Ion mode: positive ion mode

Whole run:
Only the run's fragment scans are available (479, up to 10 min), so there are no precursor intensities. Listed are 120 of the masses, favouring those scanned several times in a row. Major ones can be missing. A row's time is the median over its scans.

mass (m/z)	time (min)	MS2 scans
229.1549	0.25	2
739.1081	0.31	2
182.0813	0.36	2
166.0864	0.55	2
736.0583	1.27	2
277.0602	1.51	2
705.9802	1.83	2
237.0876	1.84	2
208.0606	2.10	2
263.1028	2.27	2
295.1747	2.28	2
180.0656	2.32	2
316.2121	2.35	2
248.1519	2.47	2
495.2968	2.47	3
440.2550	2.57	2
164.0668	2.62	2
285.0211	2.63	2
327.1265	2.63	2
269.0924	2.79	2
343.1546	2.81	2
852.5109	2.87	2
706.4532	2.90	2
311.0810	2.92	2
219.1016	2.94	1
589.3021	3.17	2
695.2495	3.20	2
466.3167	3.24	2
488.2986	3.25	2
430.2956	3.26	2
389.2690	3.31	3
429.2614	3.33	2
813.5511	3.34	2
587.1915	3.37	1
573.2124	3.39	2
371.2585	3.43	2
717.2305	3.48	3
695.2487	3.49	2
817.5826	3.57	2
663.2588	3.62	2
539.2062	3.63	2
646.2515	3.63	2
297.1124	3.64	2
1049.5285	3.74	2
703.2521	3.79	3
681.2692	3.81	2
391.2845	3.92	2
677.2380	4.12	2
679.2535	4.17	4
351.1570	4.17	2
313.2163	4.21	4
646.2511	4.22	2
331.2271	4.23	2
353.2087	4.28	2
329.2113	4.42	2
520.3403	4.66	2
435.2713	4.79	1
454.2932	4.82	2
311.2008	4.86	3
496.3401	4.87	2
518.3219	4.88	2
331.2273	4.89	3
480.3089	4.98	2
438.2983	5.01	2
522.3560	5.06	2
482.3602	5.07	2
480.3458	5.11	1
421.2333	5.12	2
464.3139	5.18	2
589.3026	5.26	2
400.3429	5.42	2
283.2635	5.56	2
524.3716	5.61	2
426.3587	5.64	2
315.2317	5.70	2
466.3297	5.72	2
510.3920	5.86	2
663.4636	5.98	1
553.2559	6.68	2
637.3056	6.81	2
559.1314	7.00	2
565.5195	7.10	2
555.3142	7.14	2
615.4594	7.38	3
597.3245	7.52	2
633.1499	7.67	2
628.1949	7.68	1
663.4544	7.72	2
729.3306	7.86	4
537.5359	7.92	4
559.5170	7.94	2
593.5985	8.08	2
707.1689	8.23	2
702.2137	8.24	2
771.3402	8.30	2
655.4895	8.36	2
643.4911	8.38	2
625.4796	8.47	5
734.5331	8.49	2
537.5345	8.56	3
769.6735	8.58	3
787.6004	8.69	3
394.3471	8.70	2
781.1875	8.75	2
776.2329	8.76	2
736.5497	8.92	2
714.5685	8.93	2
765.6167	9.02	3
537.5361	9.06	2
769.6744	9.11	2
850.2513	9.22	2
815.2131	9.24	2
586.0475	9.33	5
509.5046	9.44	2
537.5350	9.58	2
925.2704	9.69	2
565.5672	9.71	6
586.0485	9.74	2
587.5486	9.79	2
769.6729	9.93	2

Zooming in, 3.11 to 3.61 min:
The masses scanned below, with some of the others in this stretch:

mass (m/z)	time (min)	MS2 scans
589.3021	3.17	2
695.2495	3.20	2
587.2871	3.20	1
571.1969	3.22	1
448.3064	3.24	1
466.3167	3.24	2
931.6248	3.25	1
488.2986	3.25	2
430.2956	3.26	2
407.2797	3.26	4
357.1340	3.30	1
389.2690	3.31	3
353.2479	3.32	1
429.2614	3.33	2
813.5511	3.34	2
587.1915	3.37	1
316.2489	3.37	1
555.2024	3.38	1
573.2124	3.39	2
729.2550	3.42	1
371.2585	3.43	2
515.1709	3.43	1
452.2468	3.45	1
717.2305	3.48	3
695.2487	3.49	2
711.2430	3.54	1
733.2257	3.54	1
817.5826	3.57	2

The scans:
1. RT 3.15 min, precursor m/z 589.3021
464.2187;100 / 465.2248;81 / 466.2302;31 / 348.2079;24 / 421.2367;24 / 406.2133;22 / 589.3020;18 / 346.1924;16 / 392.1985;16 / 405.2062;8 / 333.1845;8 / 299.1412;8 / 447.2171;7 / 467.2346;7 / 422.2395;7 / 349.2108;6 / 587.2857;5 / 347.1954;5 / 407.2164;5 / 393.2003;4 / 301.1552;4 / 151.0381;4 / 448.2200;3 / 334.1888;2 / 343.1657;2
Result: C33H41N4O6+; most likely C33H40N4O6 as [M+H]+. No structure assigned. Estimated probability 0.87. Class: Tetrapyrroles and derivatives.
Fragment ions: m/z 301.1552 C17H21N2O3+; m/z 333.1845 C23H25O2+; m/z 346.1924 C22H24N3O+; m/z 348.2079 C22H26N3O+; m/z 405.2062 C26H29O4+; m/z 406.2133 C24H28N3O3+; m/z 447.2171 C28H31O5+; m/z 464.2187 C26H30N3O5+; m/z 465.2248 C26H31N3O5+•; m/z 589.3020 C33H41N4O6+ (precursor)
Possible structures for C33H40N4O6 [M+H]+ (probability): CC=C1C(=CC2=NC(=Cc3[nH]c(CC4NC(=O)C(CC)=C4C)c(C)c3CCC(=O)O)C(CCC(=O)O)=C2C)NC(=O)C1C (in silico) (0.13); other (0.87)

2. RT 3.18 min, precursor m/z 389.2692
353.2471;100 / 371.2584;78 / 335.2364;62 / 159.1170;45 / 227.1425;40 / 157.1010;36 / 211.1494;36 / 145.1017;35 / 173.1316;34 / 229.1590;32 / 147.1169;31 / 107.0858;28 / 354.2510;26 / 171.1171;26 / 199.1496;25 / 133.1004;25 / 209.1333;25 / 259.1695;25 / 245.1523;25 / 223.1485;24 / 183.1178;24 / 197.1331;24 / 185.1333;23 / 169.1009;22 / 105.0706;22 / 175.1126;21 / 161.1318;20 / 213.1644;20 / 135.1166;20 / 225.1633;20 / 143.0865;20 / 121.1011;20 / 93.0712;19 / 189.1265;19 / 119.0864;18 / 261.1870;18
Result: Composition C24H37O4+; not identified further. Estimated probability 1.00. Class: Steroids and steroid derivatives.
Fragment ions: m/z 105.0706 C8H9+; m/z 107.0858 C8H11+; m/z 119.0864 C9H11+; m/z 121.1011 C9H13+; m/z 133.1004 C10H13+; m/z 135.1166 C10H15+; m/z 143.0865 C11H11+; m/z 145.1017 C11H13+; m/z 147.1169 C11H15+; m/z 157.1010 C12H13+; m/z 159.1170 C12H15+; m/z 161.1318 C12H17+; m/z 169.1009 C13H13+; m/z 171.1171 C13H15+; m/z 175.1126 C12H15O+; m/z 183.1178 C14H15+; m/z 185.1333 C14H17+; m/z 197.1331 C15H17+; m/z 209.1333 C16H17+; m/z 213.1644 C16H21+; m/z 225.1633 C17H21+; m/z 227.1425 C16H19O+; m/z 229.1590 C16H21O+; m/z 259.1695 C17H23O2+; m/z 335.2364 C24H31O+; m/z 353.2471 C24H33O2+; m/z 371.2584 C24H35O3+

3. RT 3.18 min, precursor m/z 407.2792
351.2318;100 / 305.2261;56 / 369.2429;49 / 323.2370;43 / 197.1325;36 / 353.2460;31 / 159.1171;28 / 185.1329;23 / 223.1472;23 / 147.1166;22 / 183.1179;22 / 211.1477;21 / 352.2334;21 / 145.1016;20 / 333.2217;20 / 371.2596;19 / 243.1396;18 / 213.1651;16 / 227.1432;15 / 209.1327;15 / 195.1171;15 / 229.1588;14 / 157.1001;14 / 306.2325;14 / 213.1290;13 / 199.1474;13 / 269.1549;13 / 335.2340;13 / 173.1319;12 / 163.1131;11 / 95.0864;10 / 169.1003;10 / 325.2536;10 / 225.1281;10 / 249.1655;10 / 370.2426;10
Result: Composition C24H39O5+; not identified further.

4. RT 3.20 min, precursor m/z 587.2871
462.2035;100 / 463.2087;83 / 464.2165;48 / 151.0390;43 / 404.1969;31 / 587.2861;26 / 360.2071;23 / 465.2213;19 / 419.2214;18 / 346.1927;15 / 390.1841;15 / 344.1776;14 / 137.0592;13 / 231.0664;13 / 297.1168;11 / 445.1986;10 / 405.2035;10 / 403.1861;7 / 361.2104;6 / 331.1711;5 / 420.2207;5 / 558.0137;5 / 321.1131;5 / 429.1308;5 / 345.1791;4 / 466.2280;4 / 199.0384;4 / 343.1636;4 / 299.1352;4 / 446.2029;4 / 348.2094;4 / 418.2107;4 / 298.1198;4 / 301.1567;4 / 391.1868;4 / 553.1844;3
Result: C33H39N4O6+; most likely C33H38N4O6 as [M+H]+. No structure assigned. Estimated probability 0.89. Class: Tetrapyrroles and derivatives.
Fragment ions: m/z 137.0592 C8H9O2+; m/z 151.0390 C8H7O3+; m/z 199.0384 C12H7O3+; m/z 299.1352 C12H19N4O5+; m/z 344.1776 C24H24O2+•; m/z 346.1927 C22H24N3O+; m/z 360.2071 C23H26N3O+; m/z 403.1861 C21H27N2O6+; m/z 404.1969 C24H26N3O3+; m/z 405.2035 C21H29N2O6+; m/z 419.2214 C27H31O4+; m/z 445.1986 C26H27N3O4+•; m/z 462.2035 C26H28N3O5+; m/z 587.2861 C33H39N4O6+ (precursor)
Possible structures for C33H38N4O6 [M+H]+ (probability): C=CC1=C(C)C(=O)NC1=CC1=NC(=Cc2[nH]c(CC3NC(=O)C(CC)=C3C)c(C)c2CCC(=O)O)C(CCC(=O)O)=C1C (in silico) (0.12); other (0.88)

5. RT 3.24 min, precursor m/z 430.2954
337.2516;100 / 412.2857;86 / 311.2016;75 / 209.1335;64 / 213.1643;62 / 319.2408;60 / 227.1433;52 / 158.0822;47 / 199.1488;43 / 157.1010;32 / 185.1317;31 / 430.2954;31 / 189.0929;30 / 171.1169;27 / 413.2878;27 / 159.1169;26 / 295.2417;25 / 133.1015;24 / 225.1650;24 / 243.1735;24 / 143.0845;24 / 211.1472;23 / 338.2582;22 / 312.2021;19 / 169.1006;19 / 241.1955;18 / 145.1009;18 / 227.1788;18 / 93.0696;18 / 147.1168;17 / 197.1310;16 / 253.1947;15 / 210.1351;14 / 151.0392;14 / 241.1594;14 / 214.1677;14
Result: Composition C26H40NO4+; not identified further. Estimated probability 1.00. Class: Steroids and steroid derivatives.
Fragment ions: m/z 93.0696 C7H9+; m/z 133.1015 C10H13+; m/z 145.1009 C11H13+; m/z 147.1168 C11H15+; m/z 151.0392 C8H7O3+; m/z 157.1010 C12H13+; m/z 158.0822 C7H12NO3+; m/z 159.1169 C12H15+; m/z 169.1006 C13H13+; m/z 171.1169 C13H15+; m/z 185.1317 C14H17+; m/z 199.1488 C15H19+; m/z 209.1335 C16H17+; m/z 213.1643 C16H21+; m/z 225.1650 C17H21+; m/z 227.1433 C16H19O+; m/z 227.1788 C17H23+; m/z 241.1594 C17H21O+; m/z 241.1955 C18H25+; m/z 253.1947 C19H25+; m/z 295.2417 C22H31+; m/z 311.2016 C21H27O2+; m/z 412.2857 C26H38NO3+; m/z 430.2954 C26H40NO4+ (precursor)

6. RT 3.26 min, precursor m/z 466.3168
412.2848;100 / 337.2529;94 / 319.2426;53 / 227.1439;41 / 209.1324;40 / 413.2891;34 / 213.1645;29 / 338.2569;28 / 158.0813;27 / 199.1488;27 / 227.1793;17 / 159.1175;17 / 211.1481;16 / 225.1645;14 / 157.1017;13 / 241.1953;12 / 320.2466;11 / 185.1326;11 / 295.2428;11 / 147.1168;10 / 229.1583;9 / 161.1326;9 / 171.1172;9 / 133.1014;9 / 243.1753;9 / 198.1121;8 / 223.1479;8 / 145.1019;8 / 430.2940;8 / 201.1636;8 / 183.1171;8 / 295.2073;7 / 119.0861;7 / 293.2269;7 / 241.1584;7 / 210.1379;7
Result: Putatively glycocholic acid (C26H43NO6, [M+H]+): O=C(O)CNC(=O)CCC(C)C1CCC2C3C(O)CC4CC(O)CCC4(C)C3CC(O)C12C. (Lipids and lipid-like molecules / Steroids and steroid derivatives).
Fragment ions: m/z 119.0861 C9H11+; m/z 133.1014 C10H13+; m/z 145.1019 C11H13+; m/z 147.1168 C11H15+; m/z 157.1017 C12H13+; m/z 158.0813 C7H12NO3+ from *C(C)CCC(=O)NCC(=O)O; m/z 159.1175 C12H15+; m/z 161.1326 C12H17+; m/z 171.1172 C13H15+; m/z 183.1171 C14H15+; m/z 185.1326 C14H17+; m/z 199.1488 C15H19+; m/z 201.1636 C15H21+; m/z 209.1324 C16H17+; m/z 211.1481 C16H19+; m/z 213.1645 C16H21+; m/z 223.1479 C17H19+; m/z 225.1645 C17H21+; m/z 227.1439 C16H19O+; m/z 227.1793 C17H23+; m/z 229.1583 C16H21O+; m/z 241.1584 C17H21O+; m/z 241.1953 C18H25+; m/z 243.1753 C17H23O+; m/z 319.2426 C24H31+; m/z 337.2529 C24H33O+; m/z 412.2848 C26H38NO3+

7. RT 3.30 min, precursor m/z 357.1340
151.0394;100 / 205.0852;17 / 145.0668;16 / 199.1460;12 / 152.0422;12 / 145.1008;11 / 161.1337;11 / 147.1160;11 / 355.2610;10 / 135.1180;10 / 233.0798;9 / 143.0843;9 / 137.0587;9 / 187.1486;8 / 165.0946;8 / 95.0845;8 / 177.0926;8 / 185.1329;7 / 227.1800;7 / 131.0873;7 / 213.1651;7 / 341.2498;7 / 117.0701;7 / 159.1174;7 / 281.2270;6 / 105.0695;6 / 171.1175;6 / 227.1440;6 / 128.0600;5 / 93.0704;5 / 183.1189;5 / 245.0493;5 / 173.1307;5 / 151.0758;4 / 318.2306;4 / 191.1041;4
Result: Composition C20H21O6+; not identified further. Estimated probability 0.94.
Fragment ions: m/z 93.0704 C7H9+; m/z 105.0695 C8H9+; m/z 117.0701 C9H9+; m/z 145.1008 C11H13+; m/z 151.0394 C8H7O3+; m/z 151.0758 C9H11O2+; m/z 159.1174 C12H15+; m/z 171.1175 C13H15+; m/z 185.1329 C14H17+; m/z 205.0852 C12H13O3+; m/z 227.1440 C16H19O+

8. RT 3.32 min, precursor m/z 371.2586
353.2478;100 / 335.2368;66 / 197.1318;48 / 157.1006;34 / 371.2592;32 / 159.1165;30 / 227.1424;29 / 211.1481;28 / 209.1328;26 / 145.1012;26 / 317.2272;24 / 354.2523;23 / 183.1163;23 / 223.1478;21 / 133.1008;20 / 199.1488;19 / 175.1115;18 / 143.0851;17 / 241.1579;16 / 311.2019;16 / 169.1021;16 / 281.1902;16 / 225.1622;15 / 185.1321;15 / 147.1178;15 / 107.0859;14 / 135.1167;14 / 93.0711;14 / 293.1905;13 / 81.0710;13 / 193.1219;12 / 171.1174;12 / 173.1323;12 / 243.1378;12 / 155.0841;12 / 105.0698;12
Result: Composition C24H35O3+; not identified further. Estimated probability 1.00. Class: Steroids and steroid derivatives. Possibly formed in the source.
Fragment ions: m/z 105.0698 C8H9+; m/z 107.0859 C8H11+; m/z 133.1008 C10H13+; m/z 135.1167 C10H15+; m/z 143.0851 C11H11+; m/z 145.1012 C11H13+; m/z 147.1178 C11H15+; m/z 157.1006 C12H13+; m/z 159.1165 C12H15+; m/z 169.1021 C13H13+; m/z 171.1174 C13H15+; m/z 173.1323 C13H17+; m/z 175.1115 C12H15O+; m/z 183.1163 C14H15+; m/z 185.1321 C14H17+; m/z 193.1219 C12H17O2+; m/z 197.1318 C15H17+; m/z 199.1488 C15H19+; m/z 209.1328 C16H17+; m/z 211.1481 C16H19+; m/z 223.1478 C17H19+; m/z 227.1424 C16H19O+; m/z 243.1378 C16H19O2+; m/z 281.1902 C20H25O+; m/z 293.1905 C21H25O+; m/z 311.2019 C21H27O2+; m/z 317.2272 C24H29+; m/z 335.2368 C24H31O+; m/z 353.2478 C24H33O2+; m/z 371.2592 C24H35O3+ (precursor)

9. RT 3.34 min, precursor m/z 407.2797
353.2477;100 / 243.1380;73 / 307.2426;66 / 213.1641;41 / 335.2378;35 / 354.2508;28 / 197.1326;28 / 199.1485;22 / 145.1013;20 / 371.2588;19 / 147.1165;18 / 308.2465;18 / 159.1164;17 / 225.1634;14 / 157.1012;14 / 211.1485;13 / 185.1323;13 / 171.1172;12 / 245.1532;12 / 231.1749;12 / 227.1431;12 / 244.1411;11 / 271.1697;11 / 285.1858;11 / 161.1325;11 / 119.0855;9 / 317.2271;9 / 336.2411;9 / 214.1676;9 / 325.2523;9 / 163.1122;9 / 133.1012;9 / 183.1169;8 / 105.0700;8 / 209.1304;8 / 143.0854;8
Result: [M+H]+, C24H38O5, CC(CCC(=O)O)C1CCC2C3C(O)CC4CC(O)CCC4(C)C3CC(=O)C12C, 3-alpha-7-beta-12-keto [level 2] Stereochemistry is not determined. Compound class: Steroids and steroid derivatives.
Fragment ions: m/z 105.0700 C8H9+; m/z 119.0855 C9H11+; m/z 133.1012 C10H13+; m/z 143.0854 C11H11+; m/z 145.1013 C11H13+; m/z 147.1165 C11H15+; m/z 157.1012 C12H13+; m/z 159.1164 C12H15+; m/z 161.1325 C12H17+; m/z 163.1122 C11H15O+; m/z 171.1172 C13H15+; m/z 183.1169 C14H15+; m/z 185.1323 C14H17+; m/z 197.1326 C15H17+; m/z 199.1485 C15H19+; m/z 211.1485 C16H19+; m/z 213.1641 C16H21+; m/z 231.1749 C16H23O+; m/z 245.1532 C16H21O2+; m/z 307.2426 C23H31+; m/z 317.2271 C24H29+; m/z 325.2523 C23H33O+; m/z 335.2378 C24H31O+; m/z 353.2477 C24H33O2+; m/z 371.2588 C24H35O3+

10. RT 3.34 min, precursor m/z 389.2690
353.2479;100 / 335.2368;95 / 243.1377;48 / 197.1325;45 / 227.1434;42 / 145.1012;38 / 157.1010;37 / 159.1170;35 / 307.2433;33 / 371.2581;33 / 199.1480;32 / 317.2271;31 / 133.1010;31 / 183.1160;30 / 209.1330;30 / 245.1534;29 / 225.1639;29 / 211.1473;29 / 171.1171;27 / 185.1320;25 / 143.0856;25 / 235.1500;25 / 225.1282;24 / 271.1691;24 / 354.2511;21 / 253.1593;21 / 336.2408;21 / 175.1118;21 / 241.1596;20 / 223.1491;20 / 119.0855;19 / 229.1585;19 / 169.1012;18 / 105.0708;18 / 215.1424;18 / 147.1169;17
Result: Composition C24H37O4+; not identified further. Estimated probability 1.00. Class: Steroids and steroid derivatives.
Fragment ions: m/z 105.0708 C8H9+; m/z 119.0855 C9H11+; m/z 133.1010 C10H13+; m/z 143.0856 C11H11+; m/z 145.1012 C11H13+; m/z 147.1169 C11H15+; m/z 157.1010 C12H13+; m/z 159.1170 C12H15+; m/z 169.1012 C13H13+; m/z 171.1171 C13H15+; m/z 175.1118 C12H15O+; m/z 185.1320 C14H17+; m/z 197.1325 C15H17+; m/z 199.1480 C15H19+; m/z 209.1330 C16H17+; m/z 215.1424 C15H19O+; m/z 225.1639 C17H21+; m/z 227.1434 C16H19O+; m/z 229.1585 C16H21O+; m/z 241.1596 C17H21O+; m/z 243.1377 C16H19O2+; m/z 245.1534 C16H21O2+; m/z 271.1691 C18H23O2+; m/z 307.2433 C23H31+; m/z 317.2271 C24H29+; m/z 335.2368 C24H31O+; m/z 353.2479 C24H33O2+; m/z 371.2581 C24H35O3+

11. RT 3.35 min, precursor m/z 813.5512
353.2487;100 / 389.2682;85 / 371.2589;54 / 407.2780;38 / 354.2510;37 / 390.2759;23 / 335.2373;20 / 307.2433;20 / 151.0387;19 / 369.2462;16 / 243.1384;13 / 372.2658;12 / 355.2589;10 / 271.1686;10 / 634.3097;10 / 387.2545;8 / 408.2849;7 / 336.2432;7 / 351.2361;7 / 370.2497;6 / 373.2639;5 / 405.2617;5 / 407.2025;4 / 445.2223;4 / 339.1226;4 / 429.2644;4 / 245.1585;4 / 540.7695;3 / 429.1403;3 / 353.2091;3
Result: Appears at about the same time as scan 9, and together they fit one molecule, C24H38O5, as [M+H]+ there and [2M+H]+ here. So this ion is probably C48H77O10+.
Fragment ions: m/z 151.0387 C8H7O3+; m/z 243.1384 C16H19O2+; m/z 271.1686 C18H23O2+; m/z 307.2433 C23H31+; m/z 335.2373 C24H31O+; m/z 339.1226 C20H19O5+; m/z 353.2487 C24H33O2+; m/z 371.2589 C24H35O3+; m/z 372.2658 C24H36O3+•; m/z 387.2545 C24H35O4+; m/z 389.2682 C24H37O4+; m/z 390.2759 C24H38O4+•; m/z 407.2025 C29H27O2+; m/z 445.2223 C25H33O7+

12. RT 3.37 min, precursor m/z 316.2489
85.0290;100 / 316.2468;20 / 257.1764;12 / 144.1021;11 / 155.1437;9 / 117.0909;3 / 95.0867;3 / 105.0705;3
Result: acylcarnitine; CAR 10:0; C17H33NO4; [M+H]+.
Fragment ions: m/z 85.0290 C4H5O2+; m/z 144.1021 C7H14NO2+; m/z 155.1437 C10H19O+; m/z 316.2468 C17H34NO4+ (precursor)

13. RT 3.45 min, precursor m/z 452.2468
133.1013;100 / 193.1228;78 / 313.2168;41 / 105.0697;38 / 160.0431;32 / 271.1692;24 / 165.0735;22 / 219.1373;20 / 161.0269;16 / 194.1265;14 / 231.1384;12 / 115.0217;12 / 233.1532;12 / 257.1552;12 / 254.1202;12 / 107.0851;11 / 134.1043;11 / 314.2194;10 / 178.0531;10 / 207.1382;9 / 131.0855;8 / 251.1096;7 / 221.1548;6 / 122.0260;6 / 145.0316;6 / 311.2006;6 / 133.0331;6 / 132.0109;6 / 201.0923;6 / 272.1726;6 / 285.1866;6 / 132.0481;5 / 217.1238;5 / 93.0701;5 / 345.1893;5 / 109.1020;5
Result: Tentative composition C24H38NO5S+. Estimated probability 0.54.
Fragment ions: m/z 93.0701 C7H9+; m/z 105.0697 C8H9+; m/z 107.0851 C8H11+; m/z 109.1020 C8H13+; m/z 115.0217 C5H7OS+; m/z 131.0855 C10H11+; m/z 132.0109 C4H6NO2S+; m/z 132.0481 C5H10NOS+; m/z 133.1013 C10H13+; m/z 145.0316 C6H9O2S+; m/z 160.0431 C6H10NO2S+; m/z 161.0269 C6H9O3S+; m/z 165.0735 C10H13S+; m/z 178.0531 C6H12NO3S+; m/z 193.1228 C12H17O2+; m/z 207.1382 C13H19O2+; m/z 219.1373 C14H19O2+; m/z 221.1548 C14H21O2+; m/z 231.1384 C15H19O2+; m/z 233.1532 C15H21O2+; m/z 251.1096 C14H19O2S+; m/z 254.1202 C13H20NO2S+; m/z 271.1692 C18H23O2+; m/z 311.2006 C21H27O2+; m/z 313.2168 C21H29O2+; m/z 345.1893 C21H29O2S+

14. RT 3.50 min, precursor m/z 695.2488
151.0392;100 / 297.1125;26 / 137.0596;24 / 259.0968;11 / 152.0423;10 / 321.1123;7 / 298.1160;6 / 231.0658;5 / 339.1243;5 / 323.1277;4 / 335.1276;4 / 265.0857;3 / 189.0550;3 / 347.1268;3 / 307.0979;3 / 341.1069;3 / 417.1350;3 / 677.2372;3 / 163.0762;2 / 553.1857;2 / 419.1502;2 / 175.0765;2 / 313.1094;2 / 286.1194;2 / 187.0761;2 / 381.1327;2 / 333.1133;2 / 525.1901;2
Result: Composition C40H39O11+; not identified further. Estimated probability 0.95.
Fragment ions: m/z 137.0596 C8H9O2+; m/z 151.0392 C8H7O3+; m/z 231.0658 C13H11O4+; m/z 259.0968 C15H15O4+; m/z 297.1125 C18H17O4+; m/z 321.1123 C20H17O4+; m/z 323.1277 C20H19O4+; m/z 335.1276 C21H19O4+

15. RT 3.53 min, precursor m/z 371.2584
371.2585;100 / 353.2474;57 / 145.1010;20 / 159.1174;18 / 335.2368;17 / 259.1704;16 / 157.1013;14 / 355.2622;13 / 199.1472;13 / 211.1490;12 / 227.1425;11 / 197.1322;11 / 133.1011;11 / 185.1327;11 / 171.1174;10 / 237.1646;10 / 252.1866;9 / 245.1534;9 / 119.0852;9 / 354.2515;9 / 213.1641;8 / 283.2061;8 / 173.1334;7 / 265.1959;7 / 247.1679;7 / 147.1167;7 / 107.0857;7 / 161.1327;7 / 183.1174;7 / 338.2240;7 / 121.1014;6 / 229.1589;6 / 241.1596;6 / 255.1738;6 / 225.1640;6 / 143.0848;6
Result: Composition C24H35O3+; not identified further. Estimated probability 1.00. Class: Steroids and steroid derivatives.
Fragment ions: m/z 107.0857 C8H11+; m/z 119.0852 C9H11+; m/z 121.1014 C9H13+; m/z 133.1011 C10H13+; m/z 143.0848 C11H11+; m/z 145.1010 C11H13+; m/z 147.1167 C11H15+; m/z 157.1013 C12H13+; m/z 159.1174 C12H15+; m/z 161.1327 C12H17+; m/z 171.1174 C13H15+; m/z 173.1334 C13H17+; m/z 183.1174 C14H15+; m/z 185.1327 C14H17+; m/z 197.1322 C15H17+; m/z 211.1490 C16H19+; m/z 213.1641 C16H21+; m/z 225.1640 C17H21+; m/z 227.1425 C16H19O+; m/z 229.1589 C16H21O+; m/z 237.1646 C18H21+; m/z 241.1596 C17H21O+; m/z 245.1534 C16H21O2+; m/z 252.1866 C19H24+•; m/z 255.1738 C18H23O+; m/z 259.1704 C17H23O2+; m/z 265.1959 C20H25+; m/z 283.2061 C20H27O+; m/z 335.2368 C24H31O+; m/z 338.2240 C23H30O2+•; m/z 353.2474 C24H33O2+; m/z 371.2585 C24H35O3+ (precursor)

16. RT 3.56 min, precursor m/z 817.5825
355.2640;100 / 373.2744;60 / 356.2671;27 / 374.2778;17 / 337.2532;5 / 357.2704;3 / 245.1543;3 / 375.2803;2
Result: Composition C48H81O10+; not identified further. Estimated probability 1.00. Class: Steroids and steroid derivatives.
Fragment ions: m/z 337.2532 C24H33O+; m/z 355.2640 C24H35O2+; m/z 373.2744 C24H37O3+

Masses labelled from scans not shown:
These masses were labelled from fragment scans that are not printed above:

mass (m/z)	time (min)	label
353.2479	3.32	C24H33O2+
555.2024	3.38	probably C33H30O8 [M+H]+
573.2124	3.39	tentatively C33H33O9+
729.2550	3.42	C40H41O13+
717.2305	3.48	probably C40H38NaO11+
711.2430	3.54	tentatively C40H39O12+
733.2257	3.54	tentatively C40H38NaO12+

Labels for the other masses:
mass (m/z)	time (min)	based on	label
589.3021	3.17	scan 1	probably C33H40N4O6 [M+H]+
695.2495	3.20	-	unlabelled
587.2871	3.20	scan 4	probably C33H38N4O6 [M+H]+
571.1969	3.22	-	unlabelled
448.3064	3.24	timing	probably [M+H-H2O]+ of the molecule that gives 466.3167 (putatively glycocholic acid)
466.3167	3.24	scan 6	putatively glycocholic acid, C26H43NO6 [M+H]+
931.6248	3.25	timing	probably [2M+H]+ of the molecule that gives 466.3167 (putatively glycocholic acid)
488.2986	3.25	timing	probably [M+Na]+ of the molecule that gives 466.3167 (putatively glycocholic acid)
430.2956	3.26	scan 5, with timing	probably [M+H-2H2O]+ of the molecule that gives 466.3167 (putatively glycocholic acid)
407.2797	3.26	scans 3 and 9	putatively 3-alpha-7-beta-12-keto, C24H38O5 [M+H]+
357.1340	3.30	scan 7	C20H21O6+
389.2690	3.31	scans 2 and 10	C24H37O4+
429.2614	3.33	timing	probably [M+Na]+ of the molecule that gives 407.2797 (putatively 3-alpha-7-beta-12-keto)
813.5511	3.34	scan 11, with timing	probably [2M+H]+ of the molecule that gives 407.2797 (putatively 3-alpha-7-beta-12-keto)
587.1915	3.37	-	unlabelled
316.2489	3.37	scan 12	CAR 10:0, C17H33NO4 [M+H]+
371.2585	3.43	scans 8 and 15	C24H35O3+
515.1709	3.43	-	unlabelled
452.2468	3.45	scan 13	tentatively C24H38NO5S+
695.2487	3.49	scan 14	C40H39O11+
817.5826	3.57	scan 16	C48H81O10+

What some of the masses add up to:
- At 3.24 min, 5 masses probably come from one molecule, putatively glycocholic acid (C26H43NO6): 466.3167 [M+H]+, 488.2986 [M+Na]+, 448.3064 [M+H-H2O]+, 430.2956 [M+H-2H2O]+ and 931.6248 [2M+H]+.
- At 3.26 min, 3 masses probably come from one molecule, putatively 3-alpha-7-beta-12-keto (C24H38O5): 407.2797 [M+H]+, 429.2614 [M+Na]+ and 813.5511 [2M+H]+.